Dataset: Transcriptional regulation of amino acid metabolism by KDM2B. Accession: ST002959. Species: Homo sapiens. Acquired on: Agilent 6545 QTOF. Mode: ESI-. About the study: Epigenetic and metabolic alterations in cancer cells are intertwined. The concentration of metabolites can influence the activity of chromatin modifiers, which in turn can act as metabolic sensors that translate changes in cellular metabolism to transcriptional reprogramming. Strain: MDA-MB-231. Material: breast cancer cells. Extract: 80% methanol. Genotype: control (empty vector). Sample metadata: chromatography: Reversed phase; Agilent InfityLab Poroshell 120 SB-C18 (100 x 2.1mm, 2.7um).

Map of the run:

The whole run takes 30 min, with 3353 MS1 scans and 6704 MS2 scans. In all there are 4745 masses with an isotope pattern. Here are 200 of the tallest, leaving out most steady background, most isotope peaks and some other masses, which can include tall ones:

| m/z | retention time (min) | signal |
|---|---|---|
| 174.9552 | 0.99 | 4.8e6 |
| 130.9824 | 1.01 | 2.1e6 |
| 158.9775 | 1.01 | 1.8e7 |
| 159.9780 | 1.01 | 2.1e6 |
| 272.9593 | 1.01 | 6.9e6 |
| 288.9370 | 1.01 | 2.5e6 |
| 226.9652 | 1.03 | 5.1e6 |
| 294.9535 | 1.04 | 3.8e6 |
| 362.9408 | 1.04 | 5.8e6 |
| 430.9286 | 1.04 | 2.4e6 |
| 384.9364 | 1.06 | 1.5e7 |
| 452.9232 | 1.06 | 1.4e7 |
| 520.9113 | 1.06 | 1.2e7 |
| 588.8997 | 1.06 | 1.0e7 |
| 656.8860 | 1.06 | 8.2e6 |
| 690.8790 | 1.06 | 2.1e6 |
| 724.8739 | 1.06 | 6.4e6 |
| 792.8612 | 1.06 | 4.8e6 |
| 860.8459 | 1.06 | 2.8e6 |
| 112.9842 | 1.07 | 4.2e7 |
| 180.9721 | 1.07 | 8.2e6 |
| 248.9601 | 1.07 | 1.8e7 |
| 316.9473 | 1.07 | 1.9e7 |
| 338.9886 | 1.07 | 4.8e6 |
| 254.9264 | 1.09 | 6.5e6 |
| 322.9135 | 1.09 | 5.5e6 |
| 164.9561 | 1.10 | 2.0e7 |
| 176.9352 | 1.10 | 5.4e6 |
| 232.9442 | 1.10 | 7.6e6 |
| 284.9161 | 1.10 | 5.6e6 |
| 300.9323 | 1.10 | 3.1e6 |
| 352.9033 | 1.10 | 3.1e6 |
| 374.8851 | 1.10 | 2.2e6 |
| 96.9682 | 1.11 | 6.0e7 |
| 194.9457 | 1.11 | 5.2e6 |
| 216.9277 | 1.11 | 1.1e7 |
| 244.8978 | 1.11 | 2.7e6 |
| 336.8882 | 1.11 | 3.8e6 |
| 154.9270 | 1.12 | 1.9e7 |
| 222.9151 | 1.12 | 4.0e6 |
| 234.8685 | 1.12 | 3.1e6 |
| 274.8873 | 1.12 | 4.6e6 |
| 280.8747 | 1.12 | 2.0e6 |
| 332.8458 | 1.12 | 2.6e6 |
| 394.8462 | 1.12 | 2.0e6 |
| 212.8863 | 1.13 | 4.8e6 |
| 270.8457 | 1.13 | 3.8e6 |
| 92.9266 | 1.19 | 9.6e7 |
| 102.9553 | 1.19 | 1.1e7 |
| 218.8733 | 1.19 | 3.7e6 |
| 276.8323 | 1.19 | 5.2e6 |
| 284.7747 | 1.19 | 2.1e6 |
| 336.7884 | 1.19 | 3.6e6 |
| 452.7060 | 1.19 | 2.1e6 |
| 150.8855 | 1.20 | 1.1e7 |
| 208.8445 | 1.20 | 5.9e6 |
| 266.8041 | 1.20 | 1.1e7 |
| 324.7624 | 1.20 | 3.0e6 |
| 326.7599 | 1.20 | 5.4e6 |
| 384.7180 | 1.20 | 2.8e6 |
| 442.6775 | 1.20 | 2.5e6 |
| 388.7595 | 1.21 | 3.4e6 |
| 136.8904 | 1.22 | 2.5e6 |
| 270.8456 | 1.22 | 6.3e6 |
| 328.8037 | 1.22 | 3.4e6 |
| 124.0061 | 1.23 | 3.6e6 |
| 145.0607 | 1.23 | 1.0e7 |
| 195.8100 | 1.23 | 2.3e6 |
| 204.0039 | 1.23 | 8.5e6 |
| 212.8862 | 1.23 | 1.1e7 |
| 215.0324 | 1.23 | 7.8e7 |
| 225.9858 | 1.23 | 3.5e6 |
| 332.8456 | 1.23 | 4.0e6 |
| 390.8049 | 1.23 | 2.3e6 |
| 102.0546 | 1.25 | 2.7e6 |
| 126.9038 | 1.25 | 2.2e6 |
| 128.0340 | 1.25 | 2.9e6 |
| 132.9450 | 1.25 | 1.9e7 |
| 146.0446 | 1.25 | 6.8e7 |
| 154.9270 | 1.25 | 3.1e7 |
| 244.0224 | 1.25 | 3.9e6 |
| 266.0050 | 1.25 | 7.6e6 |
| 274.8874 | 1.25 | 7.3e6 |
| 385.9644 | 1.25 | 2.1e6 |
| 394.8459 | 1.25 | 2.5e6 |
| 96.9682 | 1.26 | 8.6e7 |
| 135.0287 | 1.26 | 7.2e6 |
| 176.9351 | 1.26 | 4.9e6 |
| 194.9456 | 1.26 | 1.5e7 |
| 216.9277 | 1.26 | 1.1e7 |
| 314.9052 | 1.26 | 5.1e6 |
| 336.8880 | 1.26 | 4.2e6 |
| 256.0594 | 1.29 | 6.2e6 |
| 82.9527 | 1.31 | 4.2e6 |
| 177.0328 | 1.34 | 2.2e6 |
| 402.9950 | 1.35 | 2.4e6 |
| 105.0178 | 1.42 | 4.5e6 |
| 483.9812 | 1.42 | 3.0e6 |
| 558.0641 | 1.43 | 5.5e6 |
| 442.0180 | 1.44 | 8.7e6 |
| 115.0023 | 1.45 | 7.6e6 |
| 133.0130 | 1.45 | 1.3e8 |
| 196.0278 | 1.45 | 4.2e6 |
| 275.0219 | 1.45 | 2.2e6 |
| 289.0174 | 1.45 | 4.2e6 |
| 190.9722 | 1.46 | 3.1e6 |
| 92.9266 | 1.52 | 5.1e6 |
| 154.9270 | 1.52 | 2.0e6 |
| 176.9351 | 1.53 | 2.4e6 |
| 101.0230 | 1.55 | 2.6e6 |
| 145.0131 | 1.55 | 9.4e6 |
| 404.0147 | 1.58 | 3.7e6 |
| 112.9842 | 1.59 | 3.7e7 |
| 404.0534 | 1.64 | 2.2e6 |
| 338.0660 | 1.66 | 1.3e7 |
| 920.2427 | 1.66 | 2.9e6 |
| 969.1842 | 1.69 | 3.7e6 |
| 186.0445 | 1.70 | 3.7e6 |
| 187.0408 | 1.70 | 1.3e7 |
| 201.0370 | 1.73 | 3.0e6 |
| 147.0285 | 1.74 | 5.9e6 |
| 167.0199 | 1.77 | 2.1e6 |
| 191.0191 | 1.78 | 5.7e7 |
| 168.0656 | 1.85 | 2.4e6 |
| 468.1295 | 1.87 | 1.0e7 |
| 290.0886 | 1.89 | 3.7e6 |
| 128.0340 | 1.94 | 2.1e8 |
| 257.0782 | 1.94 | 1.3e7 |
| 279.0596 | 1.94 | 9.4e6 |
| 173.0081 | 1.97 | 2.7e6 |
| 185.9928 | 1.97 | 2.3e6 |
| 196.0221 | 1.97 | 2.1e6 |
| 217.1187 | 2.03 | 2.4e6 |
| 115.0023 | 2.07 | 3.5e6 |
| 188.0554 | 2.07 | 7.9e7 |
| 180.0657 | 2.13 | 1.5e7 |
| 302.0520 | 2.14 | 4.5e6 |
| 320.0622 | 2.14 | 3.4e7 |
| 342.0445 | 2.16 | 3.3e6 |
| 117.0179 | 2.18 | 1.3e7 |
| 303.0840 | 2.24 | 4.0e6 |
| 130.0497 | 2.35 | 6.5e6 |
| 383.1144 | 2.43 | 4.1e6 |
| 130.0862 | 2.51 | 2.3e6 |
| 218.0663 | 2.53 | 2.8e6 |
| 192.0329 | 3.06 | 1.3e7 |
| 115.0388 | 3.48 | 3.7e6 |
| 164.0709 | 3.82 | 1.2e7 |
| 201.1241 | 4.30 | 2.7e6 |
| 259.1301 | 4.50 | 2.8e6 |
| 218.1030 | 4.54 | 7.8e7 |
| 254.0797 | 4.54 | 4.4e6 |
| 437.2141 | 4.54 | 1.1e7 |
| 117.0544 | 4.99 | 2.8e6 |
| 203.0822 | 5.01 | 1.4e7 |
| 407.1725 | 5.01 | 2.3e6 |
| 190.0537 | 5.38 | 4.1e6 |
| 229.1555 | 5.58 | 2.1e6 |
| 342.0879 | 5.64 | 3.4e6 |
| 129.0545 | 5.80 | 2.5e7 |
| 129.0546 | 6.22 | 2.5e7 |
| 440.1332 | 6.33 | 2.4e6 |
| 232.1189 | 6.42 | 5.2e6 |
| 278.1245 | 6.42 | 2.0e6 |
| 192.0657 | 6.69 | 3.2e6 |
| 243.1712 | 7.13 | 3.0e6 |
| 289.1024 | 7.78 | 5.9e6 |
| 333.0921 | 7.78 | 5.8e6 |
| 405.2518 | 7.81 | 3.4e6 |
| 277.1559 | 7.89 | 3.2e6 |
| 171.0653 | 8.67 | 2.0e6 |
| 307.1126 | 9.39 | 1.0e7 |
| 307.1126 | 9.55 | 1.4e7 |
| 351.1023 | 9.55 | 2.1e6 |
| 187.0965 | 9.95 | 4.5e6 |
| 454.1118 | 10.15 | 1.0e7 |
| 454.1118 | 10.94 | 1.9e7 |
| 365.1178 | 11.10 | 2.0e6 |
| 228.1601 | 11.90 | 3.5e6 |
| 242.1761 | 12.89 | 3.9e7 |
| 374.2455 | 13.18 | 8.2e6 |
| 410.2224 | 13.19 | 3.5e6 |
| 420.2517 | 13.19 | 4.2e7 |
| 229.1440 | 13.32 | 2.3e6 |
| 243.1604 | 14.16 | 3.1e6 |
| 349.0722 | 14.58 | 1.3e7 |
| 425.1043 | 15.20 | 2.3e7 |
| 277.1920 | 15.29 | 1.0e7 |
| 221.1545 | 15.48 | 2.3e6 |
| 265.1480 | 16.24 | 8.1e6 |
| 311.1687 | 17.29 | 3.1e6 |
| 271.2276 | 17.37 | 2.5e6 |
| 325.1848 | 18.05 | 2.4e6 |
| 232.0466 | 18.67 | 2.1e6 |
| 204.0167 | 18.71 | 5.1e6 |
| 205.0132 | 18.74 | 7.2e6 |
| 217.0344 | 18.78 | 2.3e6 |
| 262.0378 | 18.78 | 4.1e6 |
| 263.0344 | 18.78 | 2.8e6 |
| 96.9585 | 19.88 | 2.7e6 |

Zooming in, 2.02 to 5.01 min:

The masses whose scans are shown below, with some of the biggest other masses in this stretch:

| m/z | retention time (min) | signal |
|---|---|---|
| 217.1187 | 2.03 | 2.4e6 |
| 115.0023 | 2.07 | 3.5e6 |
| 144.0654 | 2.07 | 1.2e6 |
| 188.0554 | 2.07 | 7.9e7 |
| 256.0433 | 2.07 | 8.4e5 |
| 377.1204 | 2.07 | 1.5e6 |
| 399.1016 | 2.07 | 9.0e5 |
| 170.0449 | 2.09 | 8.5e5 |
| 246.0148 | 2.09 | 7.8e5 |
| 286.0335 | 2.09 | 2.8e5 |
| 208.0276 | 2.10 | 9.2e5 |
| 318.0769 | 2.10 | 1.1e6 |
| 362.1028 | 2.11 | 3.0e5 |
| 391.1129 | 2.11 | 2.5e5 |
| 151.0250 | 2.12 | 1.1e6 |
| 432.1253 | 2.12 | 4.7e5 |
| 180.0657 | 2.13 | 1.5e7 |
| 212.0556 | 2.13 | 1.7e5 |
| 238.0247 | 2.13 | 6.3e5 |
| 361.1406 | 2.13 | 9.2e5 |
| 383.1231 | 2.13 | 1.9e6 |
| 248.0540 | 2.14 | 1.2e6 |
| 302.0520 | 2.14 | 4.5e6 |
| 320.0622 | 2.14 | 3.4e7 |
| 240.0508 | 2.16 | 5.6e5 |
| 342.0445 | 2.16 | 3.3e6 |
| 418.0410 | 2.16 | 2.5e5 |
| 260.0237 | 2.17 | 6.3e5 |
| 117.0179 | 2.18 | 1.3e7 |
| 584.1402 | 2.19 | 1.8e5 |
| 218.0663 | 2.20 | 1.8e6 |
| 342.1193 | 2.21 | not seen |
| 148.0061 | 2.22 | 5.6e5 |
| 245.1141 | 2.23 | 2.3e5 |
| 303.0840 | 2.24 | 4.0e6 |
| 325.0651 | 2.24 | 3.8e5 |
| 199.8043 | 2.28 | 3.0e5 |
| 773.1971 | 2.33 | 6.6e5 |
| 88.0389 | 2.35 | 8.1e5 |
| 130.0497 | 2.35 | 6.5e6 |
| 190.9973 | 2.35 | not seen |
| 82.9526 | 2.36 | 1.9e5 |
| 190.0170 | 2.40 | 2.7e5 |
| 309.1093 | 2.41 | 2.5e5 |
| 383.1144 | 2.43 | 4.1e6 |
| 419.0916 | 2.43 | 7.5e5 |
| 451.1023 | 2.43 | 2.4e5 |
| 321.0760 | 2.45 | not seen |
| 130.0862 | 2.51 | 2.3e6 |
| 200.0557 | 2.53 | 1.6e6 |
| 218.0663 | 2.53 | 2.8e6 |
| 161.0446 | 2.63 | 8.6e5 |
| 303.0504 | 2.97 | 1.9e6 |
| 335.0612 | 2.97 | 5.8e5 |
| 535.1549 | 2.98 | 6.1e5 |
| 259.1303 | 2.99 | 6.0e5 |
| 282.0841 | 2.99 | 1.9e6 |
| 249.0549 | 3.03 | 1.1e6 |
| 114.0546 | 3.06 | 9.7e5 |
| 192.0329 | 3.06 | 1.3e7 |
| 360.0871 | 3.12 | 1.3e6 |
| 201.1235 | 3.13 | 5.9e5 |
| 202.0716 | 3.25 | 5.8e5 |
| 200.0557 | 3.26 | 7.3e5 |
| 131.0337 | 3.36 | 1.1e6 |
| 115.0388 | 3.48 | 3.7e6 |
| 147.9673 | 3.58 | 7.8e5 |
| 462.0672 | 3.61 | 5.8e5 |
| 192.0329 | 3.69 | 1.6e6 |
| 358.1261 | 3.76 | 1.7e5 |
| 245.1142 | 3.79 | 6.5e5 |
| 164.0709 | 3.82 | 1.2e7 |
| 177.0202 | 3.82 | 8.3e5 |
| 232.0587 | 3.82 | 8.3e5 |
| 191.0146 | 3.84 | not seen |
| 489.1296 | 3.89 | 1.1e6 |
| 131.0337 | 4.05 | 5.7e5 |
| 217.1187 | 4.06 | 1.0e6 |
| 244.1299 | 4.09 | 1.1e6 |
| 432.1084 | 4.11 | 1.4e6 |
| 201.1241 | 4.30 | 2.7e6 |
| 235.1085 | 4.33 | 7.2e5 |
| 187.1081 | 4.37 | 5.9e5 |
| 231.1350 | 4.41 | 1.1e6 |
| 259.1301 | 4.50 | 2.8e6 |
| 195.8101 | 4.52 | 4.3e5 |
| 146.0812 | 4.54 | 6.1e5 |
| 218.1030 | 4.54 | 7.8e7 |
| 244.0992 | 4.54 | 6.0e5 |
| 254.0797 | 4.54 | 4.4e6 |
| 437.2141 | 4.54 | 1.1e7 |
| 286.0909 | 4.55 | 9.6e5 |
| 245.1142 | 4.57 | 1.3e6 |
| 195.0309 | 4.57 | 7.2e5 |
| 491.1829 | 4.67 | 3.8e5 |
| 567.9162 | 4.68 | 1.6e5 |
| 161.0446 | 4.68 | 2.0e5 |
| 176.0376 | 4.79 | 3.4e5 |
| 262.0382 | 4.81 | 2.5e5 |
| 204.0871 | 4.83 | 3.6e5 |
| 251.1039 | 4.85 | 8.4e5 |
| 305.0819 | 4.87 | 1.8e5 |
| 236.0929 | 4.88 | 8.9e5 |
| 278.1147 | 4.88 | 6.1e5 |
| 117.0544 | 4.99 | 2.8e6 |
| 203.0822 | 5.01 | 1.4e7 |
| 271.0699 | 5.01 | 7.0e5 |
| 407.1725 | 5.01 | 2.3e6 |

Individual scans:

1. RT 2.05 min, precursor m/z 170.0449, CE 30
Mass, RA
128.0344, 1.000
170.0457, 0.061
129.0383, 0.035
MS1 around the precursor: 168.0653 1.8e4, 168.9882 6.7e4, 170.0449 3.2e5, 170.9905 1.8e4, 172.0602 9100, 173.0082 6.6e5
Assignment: Likely formula C7H9NO4 ([M-H]-, ion C7H8NO4-).
Peak assignments: 128.0344 C5H6NO3- | 170.0457 C7H8NO4- precursor

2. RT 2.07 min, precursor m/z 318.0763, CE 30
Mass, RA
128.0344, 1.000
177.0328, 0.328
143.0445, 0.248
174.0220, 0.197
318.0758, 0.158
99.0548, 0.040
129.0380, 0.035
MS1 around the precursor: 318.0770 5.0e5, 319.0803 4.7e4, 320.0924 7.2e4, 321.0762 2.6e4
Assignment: [M-H]- of C11H17N3O6S; a weak lead is NC(CSCN1C(=O)CCC1C(=O)O)C(=O)NCC(=O)O or something close to it. Class: Carboxylic acids and derivatives.
Peak assignments: 99.0548 C4H7N2O- | 128.0344 C5H6NO3- | 143.0445 C5H7N2O3- | 174.0220 C6H8NO3S- | 177.0328 C5H9N2O3S- | 318.0758 C11H16N3O6S- precursor

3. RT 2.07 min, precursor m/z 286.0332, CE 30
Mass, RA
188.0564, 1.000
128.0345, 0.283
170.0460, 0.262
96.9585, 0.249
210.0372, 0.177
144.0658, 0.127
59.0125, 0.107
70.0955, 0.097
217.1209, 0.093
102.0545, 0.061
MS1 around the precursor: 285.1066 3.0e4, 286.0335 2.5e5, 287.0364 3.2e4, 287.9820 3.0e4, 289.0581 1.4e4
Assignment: Unassigned.

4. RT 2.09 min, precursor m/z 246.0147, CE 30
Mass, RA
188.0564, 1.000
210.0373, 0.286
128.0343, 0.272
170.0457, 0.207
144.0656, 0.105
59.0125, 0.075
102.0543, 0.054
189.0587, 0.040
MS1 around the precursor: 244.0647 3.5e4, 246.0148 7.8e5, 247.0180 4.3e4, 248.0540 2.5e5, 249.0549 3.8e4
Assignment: Losses from the precursor: HCl to 210.0373.

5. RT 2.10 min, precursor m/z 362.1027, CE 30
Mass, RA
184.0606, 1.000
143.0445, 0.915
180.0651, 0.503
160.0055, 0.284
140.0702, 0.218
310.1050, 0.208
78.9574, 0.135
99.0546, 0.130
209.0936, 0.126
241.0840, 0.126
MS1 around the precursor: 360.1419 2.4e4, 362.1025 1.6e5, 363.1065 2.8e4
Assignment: No confident match or formula.

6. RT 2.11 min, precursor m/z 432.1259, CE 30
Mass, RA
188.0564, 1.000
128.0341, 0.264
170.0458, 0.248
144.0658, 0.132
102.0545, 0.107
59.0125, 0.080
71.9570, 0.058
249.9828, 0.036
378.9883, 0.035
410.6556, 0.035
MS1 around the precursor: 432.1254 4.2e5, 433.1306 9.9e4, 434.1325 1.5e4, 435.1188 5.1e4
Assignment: Not annotated.

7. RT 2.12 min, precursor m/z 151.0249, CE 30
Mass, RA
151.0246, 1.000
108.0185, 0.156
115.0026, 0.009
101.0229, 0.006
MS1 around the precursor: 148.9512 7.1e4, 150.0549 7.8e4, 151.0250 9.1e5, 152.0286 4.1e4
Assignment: Ion formula probably C4H7O6-.

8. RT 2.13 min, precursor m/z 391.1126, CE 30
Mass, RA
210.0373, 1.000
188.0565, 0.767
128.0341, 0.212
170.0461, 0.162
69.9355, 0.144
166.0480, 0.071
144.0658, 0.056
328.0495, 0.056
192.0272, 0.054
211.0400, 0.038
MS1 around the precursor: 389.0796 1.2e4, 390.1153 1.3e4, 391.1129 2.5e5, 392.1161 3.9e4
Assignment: Ranked ion formulas (unconfirmed): C16H18F3N2O6- 0.10.

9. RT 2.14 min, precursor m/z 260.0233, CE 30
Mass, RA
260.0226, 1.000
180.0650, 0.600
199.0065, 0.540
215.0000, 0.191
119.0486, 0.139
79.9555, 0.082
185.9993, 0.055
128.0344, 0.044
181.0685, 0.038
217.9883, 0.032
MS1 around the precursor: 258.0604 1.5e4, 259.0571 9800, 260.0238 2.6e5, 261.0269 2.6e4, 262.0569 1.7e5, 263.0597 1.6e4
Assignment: [M-H]- of C9H11NO6S, probably tyrosine O-sulfate, NC(Cc1ccc(OS(=O)(=O)O)cc1)C(=O)O.
Possible structures for C9H11NO6S [M-H]- (probability): tyrosine O-sulfate, NC(Cc1ccc(OS(=O)(=O)O)cc1)C(=O)O, p=77% | other, p=23%
Peak assignments: 119.0486 C8H7O- | 128.0344 C5H6NO3- | 180.0650 C9H10NO3- | 215.0000 C8H7O5S- | 260.0226 C9H10NO6S- precursor

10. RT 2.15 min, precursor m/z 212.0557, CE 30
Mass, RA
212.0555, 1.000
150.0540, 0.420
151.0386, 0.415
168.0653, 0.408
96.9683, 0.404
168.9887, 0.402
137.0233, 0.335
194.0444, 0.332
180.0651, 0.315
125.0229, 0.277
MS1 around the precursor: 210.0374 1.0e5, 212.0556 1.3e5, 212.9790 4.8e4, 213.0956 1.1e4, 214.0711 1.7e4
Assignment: Likely formula C9H11NO5 ([M-H]-, ion C9H10NO5-). Class: Carboxylic acids and derivatives.
Possible structures for C9H11NO5 [M-H]- (probability): droxidopa, NC(C(=O)O)C(O)c1ccc(O)c(O)c1, p=21% | 6-Hydroxydopa, NC(Cc1cc(O)c(O)cc1O)C(=O)O, p=16% | 2-amino-3-(2,3,5-trihydroxyphenyl)propanoic acid, NC(Cc1cc(O)cc(O)c1O)C(=O)O, p=6% | 2-amino-3-(2,3,4-trihydroxyphenyl)propanoic acid, NC(Cc1ccc(O)c(O)c1O)C(=O)O, p=5% | other, p=52%
Peak assignments: 125.0229 C6H5O3- | 137.0233 C7H5O3- | 150.0540 C8H8NO2- | 151.0386 C8H7O3- | 168.0653 C8H10NO3- | 194.0444 C9H8NO4- | 212.0555 C9H10NO5- precursor

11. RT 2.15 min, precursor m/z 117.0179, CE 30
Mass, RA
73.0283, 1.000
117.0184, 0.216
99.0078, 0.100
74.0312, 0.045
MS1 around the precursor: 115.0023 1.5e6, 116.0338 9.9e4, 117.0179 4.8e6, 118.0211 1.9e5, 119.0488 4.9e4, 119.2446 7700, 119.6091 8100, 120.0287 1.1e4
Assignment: Losses from the precursor: CO2 to 73.0283.

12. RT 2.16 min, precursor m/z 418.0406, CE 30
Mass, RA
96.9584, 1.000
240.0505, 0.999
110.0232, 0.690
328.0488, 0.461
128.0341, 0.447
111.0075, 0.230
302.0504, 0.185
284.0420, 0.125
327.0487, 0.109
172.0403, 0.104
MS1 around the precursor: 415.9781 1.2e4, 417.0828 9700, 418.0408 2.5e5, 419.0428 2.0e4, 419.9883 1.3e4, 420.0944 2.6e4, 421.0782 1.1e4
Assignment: Unknown.

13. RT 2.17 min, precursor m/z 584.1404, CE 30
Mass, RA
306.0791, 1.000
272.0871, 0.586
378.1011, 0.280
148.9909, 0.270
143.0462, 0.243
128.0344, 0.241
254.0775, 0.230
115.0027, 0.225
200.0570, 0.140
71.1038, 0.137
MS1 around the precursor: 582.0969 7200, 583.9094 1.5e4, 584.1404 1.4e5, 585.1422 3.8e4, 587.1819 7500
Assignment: Unassigned.

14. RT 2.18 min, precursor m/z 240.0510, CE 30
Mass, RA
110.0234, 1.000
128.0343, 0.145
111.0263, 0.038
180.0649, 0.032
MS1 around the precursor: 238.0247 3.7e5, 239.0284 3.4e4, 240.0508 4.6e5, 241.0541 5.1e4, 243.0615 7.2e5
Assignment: Likely formula C10H11NO6 ([M-H]-, ion C10H10NO6-).
Peak assignments: 110.0234 C5H4NO2- | 128.0343 C5H6NO3-

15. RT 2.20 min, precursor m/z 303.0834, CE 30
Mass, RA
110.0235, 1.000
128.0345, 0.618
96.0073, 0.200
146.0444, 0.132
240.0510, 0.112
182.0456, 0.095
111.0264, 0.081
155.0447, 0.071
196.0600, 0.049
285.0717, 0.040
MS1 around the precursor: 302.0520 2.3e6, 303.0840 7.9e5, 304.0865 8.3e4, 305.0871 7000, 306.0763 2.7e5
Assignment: [M-H]- of C11H16N2O8; probably spaglumic acid, CC(=O)NC(CC(=O)O)C(=O)NC(CCC(=O)O)C(=O)O or a near isomer. Class: Carboxylic acids and derivatives.
Peak assignments: 110.0235 C5H4NO2- | 128.0345 C5H6NO3- | 146.0444 C5H8NO4- | 155.0447 C6H7N2O3- | 196.0600 C9H10NO4-

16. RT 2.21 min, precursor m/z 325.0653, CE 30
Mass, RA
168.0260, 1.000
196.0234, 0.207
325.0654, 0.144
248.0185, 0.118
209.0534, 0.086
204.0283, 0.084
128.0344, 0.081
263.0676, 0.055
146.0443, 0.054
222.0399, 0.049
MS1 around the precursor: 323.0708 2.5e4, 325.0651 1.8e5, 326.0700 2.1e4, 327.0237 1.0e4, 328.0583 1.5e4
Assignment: Comes out with scan 15, and together they fit one molecule, C11H16N2O8, as [M-H]- there and [M+Na-2H]- here. [M+Na-2H]- of C11H16N2O8; a weak lead is spaglumic acid, CC(=O)NC(CC(=O)O)C(=O)NC(CCC(=O)O)C(=O)O or something close to it. Class: Carboxylic acids and derivatives. This ion alone may not settle the call.
Peak assignments: 128.0344 C5H6NO3- | 146.0443 C5H8NO4- | 168.0260 C5H7NNaO4- | 196.0234 C8H6NO5- | 204.0283 C10H6NO4- | 209.0534 C7H10N2NaO4- | 222.0399 C10H8NO5- | 248.0185 C11H6NO6- | 325.0654 C11H14N2NaO8- precursor

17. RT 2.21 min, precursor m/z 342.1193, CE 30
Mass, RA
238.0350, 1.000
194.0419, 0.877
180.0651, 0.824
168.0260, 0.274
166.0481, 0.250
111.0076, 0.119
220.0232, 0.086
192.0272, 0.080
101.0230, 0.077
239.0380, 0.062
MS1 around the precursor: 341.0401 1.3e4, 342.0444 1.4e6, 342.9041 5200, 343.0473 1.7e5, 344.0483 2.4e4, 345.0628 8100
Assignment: Likely formula C15H21NO8 ([M-H]-, ion C15H20NO8-).
Possible structures for C15H21NO8 [M-H]- (probability): beta-Glucopyranosyl-O-tyrosine, NC(Cc1ccc(OC2OC(CO)C(O)C(O)C2O)cc1)C(=O)O, p=13% | NC(Cc1ccc(O)cc1)C(=O)OC1OC(CO)C(O)C(O)C1O (in silico), p=4% | NC(Cc1ccc(O)cc1)C(=O)OC(C=O)C(O)C(O)C(O)CO, p=3% | other, p=80%
Peak assignments: 101.0230 C4H5O3- | 111.0076 C5H3O3- | 180.0651 C9H10NO3-

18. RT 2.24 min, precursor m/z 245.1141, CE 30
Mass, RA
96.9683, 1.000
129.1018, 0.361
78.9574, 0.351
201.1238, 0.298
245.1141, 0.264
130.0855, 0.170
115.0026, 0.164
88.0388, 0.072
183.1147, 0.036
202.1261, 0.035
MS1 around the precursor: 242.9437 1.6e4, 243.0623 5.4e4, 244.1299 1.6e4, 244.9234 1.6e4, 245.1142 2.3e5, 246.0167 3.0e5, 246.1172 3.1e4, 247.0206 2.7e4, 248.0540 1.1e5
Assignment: The ion is C10H17N2O5-. This scan alone may not settle the call. Some main peaks are unassigned, so the spectrum may be mixed.

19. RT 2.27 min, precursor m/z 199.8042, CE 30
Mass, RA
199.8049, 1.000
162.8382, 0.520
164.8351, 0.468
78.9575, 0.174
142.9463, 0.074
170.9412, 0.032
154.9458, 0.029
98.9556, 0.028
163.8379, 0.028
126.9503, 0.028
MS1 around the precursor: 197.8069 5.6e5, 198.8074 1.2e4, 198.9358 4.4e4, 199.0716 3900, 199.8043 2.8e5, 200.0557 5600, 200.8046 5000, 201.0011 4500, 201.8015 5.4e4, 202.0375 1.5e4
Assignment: Likely inorganic or metal-containing ion.

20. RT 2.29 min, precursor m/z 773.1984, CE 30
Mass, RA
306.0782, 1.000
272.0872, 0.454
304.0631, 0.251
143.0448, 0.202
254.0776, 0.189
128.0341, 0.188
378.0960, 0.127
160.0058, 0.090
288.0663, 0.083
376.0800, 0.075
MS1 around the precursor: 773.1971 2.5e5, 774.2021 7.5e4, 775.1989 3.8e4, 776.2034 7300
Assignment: Not annotated.

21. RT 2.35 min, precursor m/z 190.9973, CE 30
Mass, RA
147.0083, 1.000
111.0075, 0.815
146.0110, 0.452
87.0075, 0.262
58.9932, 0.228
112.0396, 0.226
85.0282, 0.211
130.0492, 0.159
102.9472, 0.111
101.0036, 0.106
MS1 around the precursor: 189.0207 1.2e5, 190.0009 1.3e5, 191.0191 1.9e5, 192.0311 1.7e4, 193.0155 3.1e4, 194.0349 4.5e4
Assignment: Not annotated.

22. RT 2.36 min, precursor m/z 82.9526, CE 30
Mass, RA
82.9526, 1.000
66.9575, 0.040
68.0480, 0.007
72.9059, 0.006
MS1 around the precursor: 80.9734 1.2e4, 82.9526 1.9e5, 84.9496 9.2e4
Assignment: Likely inorganic or metal-containing ion.

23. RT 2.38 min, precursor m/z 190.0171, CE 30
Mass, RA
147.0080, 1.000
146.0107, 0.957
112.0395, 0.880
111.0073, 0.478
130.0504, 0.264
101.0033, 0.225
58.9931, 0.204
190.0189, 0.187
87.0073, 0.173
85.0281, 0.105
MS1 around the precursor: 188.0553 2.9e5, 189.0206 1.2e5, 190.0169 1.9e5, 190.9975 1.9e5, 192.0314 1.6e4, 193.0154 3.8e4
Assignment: No confident match or formula.

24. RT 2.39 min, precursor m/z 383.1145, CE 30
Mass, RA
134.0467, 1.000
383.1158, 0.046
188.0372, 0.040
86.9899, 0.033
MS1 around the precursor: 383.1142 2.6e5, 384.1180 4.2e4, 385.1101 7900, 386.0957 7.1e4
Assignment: [M-H]-, C14H20N6O5S, Nc1ncnc2c1ncn2C1OC(CSCCC(N)C(=O)O)C(O)C1O, S-adenosylhomocysteine [level 2]. (Nucleosides, nucleotides, and analogues / 5-deoxyribonucleosides).
Peak assignments: 86.9899 C3H3OS- | 134.0467 C5H4N5- deprotonated adenine | 188.0372 C7H10NO3S- | 383.1158 C14H19N6O5S- precursor

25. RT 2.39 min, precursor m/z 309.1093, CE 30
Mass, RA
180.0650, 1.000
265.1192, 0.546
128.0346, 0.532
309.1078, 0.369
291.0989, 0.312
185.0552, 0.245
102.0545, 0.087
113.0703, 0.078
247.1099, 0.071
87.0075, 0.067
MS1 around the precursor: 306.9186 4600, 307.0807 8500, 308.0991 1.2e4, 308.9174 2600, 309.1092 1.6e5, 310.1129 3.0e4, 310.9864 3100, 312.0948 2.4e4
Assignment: [M-H]- of C14H18N2O6; probably tyrosylglutamic acid, NC(Cc1ccc(O)cc1)C(=O)NC(CCC(=O)O)C(=O)O or a near isomer. Class: Carboxylic acids and derivatives.
Peak assignments: 87.0075 C3H3O3- | 102.0545 C4H8NO2- | 113.0703 C5H9N2O- | 128.0346 C5H6NO3- | 180.0650 C9H10NO3- | 185.0552 C7H9N2O4- | 309.1078 C14H17N2O6- precursor

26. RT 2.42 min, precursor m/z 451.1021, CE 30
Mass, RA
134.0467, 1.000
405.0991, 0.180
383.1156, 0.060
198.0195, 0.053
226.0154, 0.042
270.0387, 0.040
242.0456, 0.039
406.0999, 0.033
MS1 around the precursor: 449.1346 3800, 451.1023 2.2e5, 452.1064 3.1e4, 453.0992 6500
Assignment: Comes out with scan 24, and together they fit one molecule, C14H20N6O5S, as [M-H]- there and [M-H+HCOONa]- here. That would make the ion C15H20N6NaO7S-.
Peak assignments: 134.0467 C5H4N5- | 198.0195 C6H9NNaO3S-

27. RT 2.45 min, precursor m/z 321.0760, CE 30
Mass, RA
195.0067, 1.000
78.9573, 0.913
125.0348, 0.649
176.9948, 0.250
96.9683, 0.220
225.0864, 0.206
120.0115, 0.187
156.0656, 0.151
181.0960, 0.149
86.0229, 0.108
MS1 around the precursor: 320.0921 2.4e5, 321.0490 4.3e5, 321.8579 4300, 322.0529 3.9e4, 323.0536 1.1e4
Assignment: Unknown.

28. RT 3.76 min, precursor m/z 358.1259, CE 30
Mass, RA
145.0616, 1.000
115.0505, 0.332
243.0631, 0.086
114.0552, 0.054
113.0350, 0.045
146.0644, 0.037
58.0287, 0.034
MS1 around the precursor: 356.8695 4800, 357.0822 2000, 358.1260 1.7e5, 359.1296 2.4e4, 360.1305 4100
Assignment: Not annotated.

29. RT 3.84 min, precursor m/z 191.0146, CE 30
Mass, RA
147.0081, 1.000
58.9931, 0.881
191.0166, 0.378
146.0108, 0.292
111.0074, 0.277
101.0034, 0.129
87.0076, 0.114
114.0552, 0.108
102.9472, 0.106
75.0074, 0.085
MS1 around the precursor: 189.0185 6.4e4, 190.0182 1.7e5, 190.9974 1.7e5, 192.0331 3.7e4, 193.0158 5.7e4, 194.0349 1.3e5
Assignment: No confident match or formula.

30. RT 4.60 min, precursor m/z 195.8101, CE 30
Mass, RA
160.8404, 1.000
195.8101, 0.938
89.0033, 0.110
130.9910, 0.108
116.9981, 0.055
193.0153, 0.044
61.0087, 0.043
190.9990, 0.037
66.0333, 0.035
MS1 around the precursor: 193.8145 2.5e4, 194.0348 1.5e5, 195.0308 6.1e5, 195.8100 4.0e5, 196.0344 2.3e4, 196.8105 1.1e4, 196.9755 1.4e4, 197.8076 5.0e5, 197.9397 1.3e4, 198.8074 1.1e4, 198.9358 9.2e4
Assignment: Likely inorganic or metal-containing ion. The spectrum may be mixed.

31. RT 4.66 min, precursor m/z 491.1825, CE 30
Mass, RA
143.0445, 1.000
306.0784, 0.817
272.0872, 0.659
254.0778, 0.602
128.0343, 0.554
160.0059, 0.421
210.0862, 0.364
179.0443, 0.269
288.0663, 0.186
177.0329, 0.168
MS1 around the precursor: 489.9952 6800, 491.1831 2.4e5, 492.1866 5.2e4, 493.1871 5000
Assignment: Ranked ion formulas (unconfirmed): C19H31N4O9S- 0.08.

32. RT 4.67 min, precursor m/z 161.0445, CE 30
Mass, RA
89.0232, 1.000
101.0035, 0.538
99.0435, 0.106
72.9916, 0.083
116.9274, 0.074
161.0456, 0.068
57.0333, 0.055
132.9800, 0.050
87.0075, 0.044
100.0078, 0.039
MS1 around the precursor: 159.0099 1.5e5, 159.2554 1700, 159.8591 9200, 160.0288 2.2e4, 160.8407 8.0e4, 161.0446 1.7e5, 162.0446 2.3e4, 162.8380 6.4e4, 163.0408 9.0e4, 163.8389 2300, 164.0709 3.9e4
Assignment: Ion formula probably C6H9O5-.
Peak assignments: 57.0333 C3H5O- | 72.9916 C2HO3- | 87.0075 C3H3O3- | 89.0232 C3H5O3- | 99.0435 C5H7O2- | 161.0456 C6H9O5- precursor

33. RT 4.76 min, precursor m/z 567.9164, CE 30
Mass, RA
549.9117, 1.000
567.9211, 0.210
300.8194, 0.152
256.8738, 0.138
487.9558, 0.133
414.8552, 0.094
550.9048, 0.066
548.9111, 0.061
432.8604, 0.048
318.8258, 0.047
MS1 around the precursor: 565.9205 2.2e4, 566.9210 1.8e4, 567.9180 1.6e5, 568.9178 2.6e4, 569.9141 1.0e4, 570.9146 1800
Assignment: Likely inorganic or metal-containing ion.

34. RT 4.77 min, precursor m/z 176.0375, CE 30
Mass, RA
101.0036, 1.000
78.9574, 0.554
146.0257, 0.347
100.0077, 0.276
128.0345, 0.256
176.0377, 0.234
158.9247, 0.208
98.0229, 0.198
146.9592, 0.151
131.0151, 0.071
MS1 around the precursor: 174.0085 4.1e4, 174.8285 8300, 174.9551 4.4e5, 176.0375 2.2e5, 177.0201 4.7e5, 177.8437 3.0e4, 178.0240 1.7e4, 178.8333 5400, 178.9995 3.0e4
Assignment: Losses from the precursor: CH2O to 146.0257, C2H5NO2 to 101.0036.

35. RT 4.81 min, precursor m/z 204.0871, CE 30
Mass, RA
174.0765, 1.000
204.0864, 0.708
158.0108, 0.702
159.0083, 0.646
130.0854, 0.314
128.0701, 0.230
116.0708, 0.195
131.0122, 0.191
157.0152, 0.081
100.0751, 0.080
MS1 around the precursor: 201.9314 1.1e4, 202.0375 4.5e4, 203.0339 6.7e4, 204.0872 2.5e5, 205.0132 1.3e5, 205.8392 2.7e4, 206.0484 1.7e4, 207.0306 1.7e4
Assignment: Likely formula C8H15NO5 ([M-H]-, ion C8H14NO5-).
Peak assignments: 100.0751 C5H10NO- | 116.0708 C5H10NO2- | 128.0701 C6H10NO2- | 130.0854 C6H12NO2- | 174.0765 C7H12NO4- | 204.0864 C8H14NO5- precursor

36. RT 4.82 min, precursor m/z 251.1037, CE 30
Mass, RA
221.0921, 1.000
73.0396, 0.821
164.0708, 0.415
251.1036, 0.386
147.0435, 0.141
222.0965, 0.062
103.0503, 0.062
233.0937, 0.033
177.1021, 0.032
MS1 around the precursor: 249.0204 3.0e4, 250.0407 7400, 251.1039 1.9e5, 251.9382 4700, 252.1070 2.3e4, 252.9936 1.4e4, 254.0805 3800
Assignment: [M-H]- of C12H16N2O4; probably Ser-phe, NC(CO)C(=O)NC(Cc1ccccc1)C(=O)O or a near isomer. Class: Carboxylic acids and derivatives.
Peak assignments: 73.0396 C2H5N2O- | 103.0503 C3H7N2O2- | 147.0435 C9H7O2- | 164.0708 C9H10NO2- | 221.0921 C11H13N2O3- | 251.1036 C12H15N2O4- precursor

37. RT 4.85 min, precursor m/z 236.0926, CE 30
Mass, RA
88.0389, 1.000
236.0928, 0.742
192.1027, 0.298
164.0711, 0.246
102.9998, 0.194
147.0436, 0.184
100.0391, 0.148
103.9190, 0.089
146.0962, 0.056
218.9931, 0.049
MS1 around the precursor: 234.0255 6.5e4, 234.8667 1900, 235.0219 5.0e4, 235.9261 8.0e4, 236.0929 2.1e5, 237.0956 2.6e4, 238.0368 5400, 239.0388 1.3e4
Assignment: Unassigned.

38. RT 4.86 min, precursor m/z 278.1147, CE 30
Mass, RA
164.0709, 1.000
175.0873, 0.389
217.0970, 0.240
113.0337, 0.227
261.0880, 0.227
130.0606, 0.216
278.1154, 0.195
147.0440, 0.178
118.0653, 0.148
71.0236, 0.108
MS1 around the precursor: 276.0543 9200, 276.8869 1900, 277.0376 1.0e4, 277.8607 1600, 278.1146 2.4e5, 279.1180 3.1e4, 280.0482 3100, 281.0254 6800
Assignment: [M-H]- of C13H17N3O4; probably asparaginyl-phenylalanine, NC(=O)CC(N)C(=O)NC(Cc1ccccc1)C(=O)O or a near isomer. Class: Carboxylic acids and derivatives.
Peak assignments: 71.0236 C2H3N2O- | 118.0653 C8H8N- | 130.0606 C4H8N3O2- | 147.0440 C9H7O2- | 164.0709 C9H10NO2- | 175.0873 C10H11N2O- | 217.0970 C12H13N2O2- | 278.1154 C13H16N3O4- precursor

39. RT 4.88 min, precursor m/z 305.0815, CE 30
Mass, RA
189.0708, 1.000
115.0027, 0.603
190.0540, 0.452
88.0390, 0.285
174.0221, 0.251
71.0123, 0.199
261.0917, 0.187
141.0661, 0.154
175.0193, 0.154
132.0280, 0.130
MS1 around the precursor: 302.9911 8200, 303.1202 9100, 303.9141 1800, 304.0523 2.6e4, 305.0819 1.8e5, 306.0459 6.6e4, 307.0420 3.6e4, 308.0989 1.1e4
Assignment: Not annotated.

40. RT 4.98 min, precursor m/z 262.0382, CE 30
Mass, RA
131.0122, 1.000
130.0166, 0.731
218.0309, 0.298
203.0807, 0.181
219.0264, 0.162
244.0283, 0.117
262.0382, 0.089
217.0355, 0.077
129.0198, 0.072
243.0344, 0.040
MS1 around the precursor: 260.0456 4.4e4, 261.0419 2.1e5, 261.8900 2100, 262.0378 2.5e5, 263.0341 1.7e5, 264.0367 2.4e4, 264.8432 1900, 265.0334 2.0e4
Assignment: Likely metal adduct ion.

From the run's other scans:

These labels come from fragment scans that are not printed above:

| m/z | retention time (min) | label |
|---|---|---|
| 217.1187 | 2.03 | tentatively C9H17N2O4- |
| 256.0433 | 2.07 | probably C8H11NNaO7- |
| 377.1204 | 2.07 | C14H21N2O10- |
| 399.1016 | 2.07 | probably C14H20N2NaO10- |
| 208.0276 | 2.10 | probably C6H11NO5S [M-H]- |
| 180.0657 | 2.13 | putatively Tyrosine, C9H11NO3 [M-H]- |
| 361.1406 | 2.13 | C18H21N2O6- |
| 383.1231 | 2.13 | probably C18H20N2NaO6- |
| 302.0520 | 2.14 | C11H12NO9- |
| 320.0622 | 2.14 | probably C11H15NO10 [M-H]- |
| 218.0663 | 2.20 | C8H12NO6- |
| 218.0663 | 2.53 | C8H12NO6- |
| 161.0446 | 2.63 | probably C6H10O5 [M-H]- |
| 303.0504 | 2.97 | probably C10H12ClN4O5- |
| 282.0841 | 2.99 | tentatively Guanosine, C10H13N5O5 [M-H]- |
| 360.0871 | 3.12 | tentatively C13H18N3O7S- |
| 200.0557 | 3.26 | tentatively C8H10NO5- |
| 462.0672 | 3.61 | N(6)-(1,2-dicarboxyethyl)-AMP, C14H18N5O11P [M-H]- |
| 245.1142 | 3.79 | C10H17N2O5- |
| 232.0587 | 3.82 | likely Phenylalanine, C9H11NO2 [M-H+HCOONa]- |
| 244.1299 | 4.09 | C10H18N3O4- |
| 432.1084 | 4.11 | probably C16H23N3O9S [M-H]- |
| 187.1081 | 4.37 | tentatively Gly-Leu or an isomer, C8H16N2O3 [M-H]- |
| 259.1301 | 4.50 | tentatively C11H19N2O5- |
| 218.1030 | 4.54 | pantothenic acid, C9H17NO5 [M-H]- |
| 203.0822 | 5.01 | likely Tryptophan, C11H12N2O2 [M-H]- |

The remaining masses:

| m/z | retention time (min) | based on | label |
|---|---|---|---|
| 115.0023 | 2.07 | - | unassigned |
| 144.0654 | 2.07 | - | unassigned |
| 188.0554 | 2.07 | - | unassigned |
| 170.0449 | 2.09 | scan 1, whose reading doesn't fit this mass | unassigned |
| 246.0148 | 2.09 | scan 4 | unassigned |
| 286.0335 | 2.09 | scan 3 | unassigned |
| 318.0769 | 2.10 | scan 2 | tentatively NC(CSCN1C(=O)CCC1C(=O)O)C(=O)NCC(=O)O or an isomer, C11H17N3O6S [M-H]- |
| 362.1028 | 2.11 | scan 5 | unassigned |
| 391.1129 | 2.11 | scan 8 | unassigned |
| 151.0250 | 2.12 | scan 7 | tentatively C4H7O6- |
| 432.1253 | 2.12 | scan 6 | unassigned |
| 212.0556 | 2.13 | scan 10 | probably C9H11NO5 [M-H]- |
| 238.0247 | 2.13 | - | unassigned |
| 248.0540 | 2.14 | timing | probably [M-H+HCOONa]- of the molecule that gives 180.0657 (putatively Tyrosine) |
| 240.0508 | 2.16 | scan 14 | probably C10H11NO6 [M-H]- |
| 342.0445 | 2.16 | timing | probably [M+Na-2H]- of the molecule that gives 320.0622 (C11H15NO10) |
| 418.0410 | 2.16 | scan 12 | unassigned |
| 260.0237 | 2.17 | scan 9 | likely tyrosine O-sulfate, C9H11NO6S [M-H]- |
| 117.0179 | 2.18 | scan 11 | unassigned |
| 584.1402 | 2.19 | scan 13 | unassigned |
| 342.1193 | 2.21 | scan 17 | probably C15H21NO8 [M-H]- (not in the survey scan, so doubtful) |
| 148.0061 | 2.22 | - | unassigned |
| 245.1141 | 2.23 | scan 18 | probably C10H17N2O5- (the spectrum may be mixed) |
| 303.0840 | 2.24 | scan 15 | likely spaglumic acid or an isomer, C11H16N2O8 [M-H]- |
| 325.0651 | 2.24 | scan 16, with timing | probably [M+Na-2H]- of the molecule that gives 303.0840 (likely spaglumic acid or an isomer) |
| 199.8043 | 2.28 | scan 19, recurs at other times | probably an inorganic or metal-containing ion (perhaps background, or a peak's tail) |
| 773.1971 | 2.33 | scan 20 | unassigned |
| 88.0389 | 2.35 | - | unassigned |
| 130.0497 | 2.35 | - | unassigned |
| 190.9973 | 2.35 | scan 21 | unassigned |
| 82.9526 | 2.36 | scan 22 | probably an inorganic or metal-containing ion |
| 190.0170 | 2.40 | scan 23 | unassigned |
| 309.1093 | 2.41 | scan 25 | likely tyrosylglutamic acid or an isomer, C14H18N2O6 [M-H]- |
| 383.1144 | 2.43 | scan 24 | putatively S-adenosylhomocysteine, C14H20N6O5S [M-H]- |
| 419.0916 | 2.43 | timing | probably [M+Cl]- of the molecule that gives 383.1144 (putatively S-adenosylhomocysteine) |
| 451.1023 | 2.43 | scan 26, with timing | probably [M-H+HCOONa]- of the molecule that gives 383.1144 (putatively S-adenosylhomocysteine) |
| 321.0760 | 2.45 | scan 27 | unassigned |
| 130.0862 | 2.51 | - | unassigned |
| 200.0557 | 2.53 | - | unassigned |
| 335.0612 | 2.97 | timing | probably [M-H+HCOONa]- of the molecule that gives 303.0504 (C10H12N4O5) |
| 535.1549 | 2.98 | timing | probably [2M-H]- of the molecule that gives 303.0504 (C10H12N4O5) |
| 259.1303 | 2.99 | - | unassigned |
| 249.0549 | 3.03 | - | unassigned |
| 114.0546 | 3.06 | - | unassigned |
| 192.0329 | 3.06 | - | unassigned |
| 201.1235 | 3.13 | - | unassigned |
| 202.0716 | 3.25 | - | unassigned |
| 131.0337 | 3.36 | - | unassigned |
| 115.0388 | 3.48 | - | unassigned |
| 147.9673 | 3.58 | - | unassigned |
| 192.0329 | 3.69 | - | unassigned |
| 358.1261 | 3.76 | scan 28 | unassigned |
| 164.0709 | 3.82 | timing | probably [M-H]- of the molecule that gives 232.0587 (likely Phenylalanine) |
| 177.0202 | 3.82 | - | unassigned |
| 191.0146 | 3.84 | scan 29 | unassigned |
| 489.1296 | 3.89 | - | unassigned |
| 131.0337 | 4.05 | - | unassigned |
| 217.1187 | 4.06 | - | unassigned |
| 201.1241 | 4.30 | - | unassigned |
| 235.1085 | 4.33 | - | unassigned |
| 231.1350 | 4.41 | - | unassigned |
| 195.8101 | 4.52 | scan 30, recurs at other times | probably an inorganic or metal-containing ion (perhaps background, or a peak's tail) |
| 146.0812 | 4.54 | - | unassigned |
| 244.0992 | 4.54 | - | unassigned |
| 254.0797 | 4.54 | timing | probably [M+Cl]- of the molecule that gives 218.1030 (pantothenic acid) |
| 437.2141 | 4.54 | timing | probably [2M-H]- of the molecule that gives 218.1030 (pantothenic acid) |
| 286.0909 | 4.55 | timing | probably [M-H+HCOONa]- of the molecule that gives 218.1030 (pantothenic acid) |
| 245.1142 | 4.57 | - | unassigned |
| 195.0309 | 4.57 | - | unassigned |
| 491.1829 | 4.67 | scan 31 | unassigned |
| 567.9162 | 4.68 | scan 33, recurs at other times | probably an inorganic or metal-containing ion (perhaps background, or a peak's tail) |
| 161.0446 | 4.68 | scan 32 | tentatively C6H9O5- |
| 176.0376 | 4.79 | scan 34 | unassigned |
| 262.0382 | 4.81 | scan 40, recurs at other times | probably a metal adduct ion (perhaps background, or a peak's tail) |
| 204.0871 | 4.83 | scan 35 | probably C8H15NO5 [M-H]- |
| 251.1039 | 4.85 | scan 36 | likely Ser-phe or an isomer, C12H16N2O4 [M-H]- |
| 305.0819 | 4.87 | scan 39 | unassigned |
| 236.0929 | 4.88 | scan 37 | unassigned |
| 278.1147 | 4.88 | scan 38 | likely asparaginyl-phenylalanine or an isomer, C13H17N3O4 [M-H]- |
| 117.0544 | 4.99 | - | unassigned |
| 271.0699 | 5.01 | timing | probably [M-H+HCOONa]- of the molecule that gives 203.0822 (likely Tryptophan) |
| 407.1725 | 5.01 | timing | probably [2M-H]- of the molecule that gives 203.0822 (likely Tryptophan) |

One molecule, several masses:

- At 2.13 min, 2 masses probably come from one molecule, putatively Tyrosine (C9H11NO3): 180.0657 [M-H]- and 248.0540 [M-H+HCOONa]-.
- At 2.14 min, 2 masses probably come from one molecule, C11H15NO10: 320.0622 [M-H]- and 342.0445 [M+Na-2H]-.
- At 2.24 min, 2 masses probably come from one molecule, likely spaglumic acid or an isomer (C11H16N2O8): 303.0840 [M-H]- and 325.0651 [M+Na-2H]-.
- At 2.43 min, 3 masses probably come from one molecule, putatively S-adenosylhomocysteine (C14H20N6O5S): 383.1144 [M-H]-, 419.0916 [M+Cl]- and 451.1023 [M-H+HCOONa]-.
- At 2.97 min, 3 masses probably come from one molecule, C10H12N4O5: 303.0504 [M+Cl]-, 335.0612 [M-H+HCOONa]- and 535.1549 [2M-H]-.
- At 3.82 min, 2 masses probably come from one molecule, likely Phenylalanine (C9H11NO2): 232.0587 [M-H+HCOONa]- and 164.0709 [M-H]-.
- At 4.54 min, 4 masses probably come from one molecule, pantothenic acid (C9H17NO5): 218.1030 [M-H]-, 254.0797 [M+Cl]-, 286.0909 [M-H+HCOONa]- and 437.2141 [2M-H]-.
- At 5.01 min, 3 masses probably come from one molecule, likely Tryptophan (C11H12N2O2): 203.0822 [M-H]-, 271.0699 [M-H+HCOONa]- and 407.1725 [2M-H]-.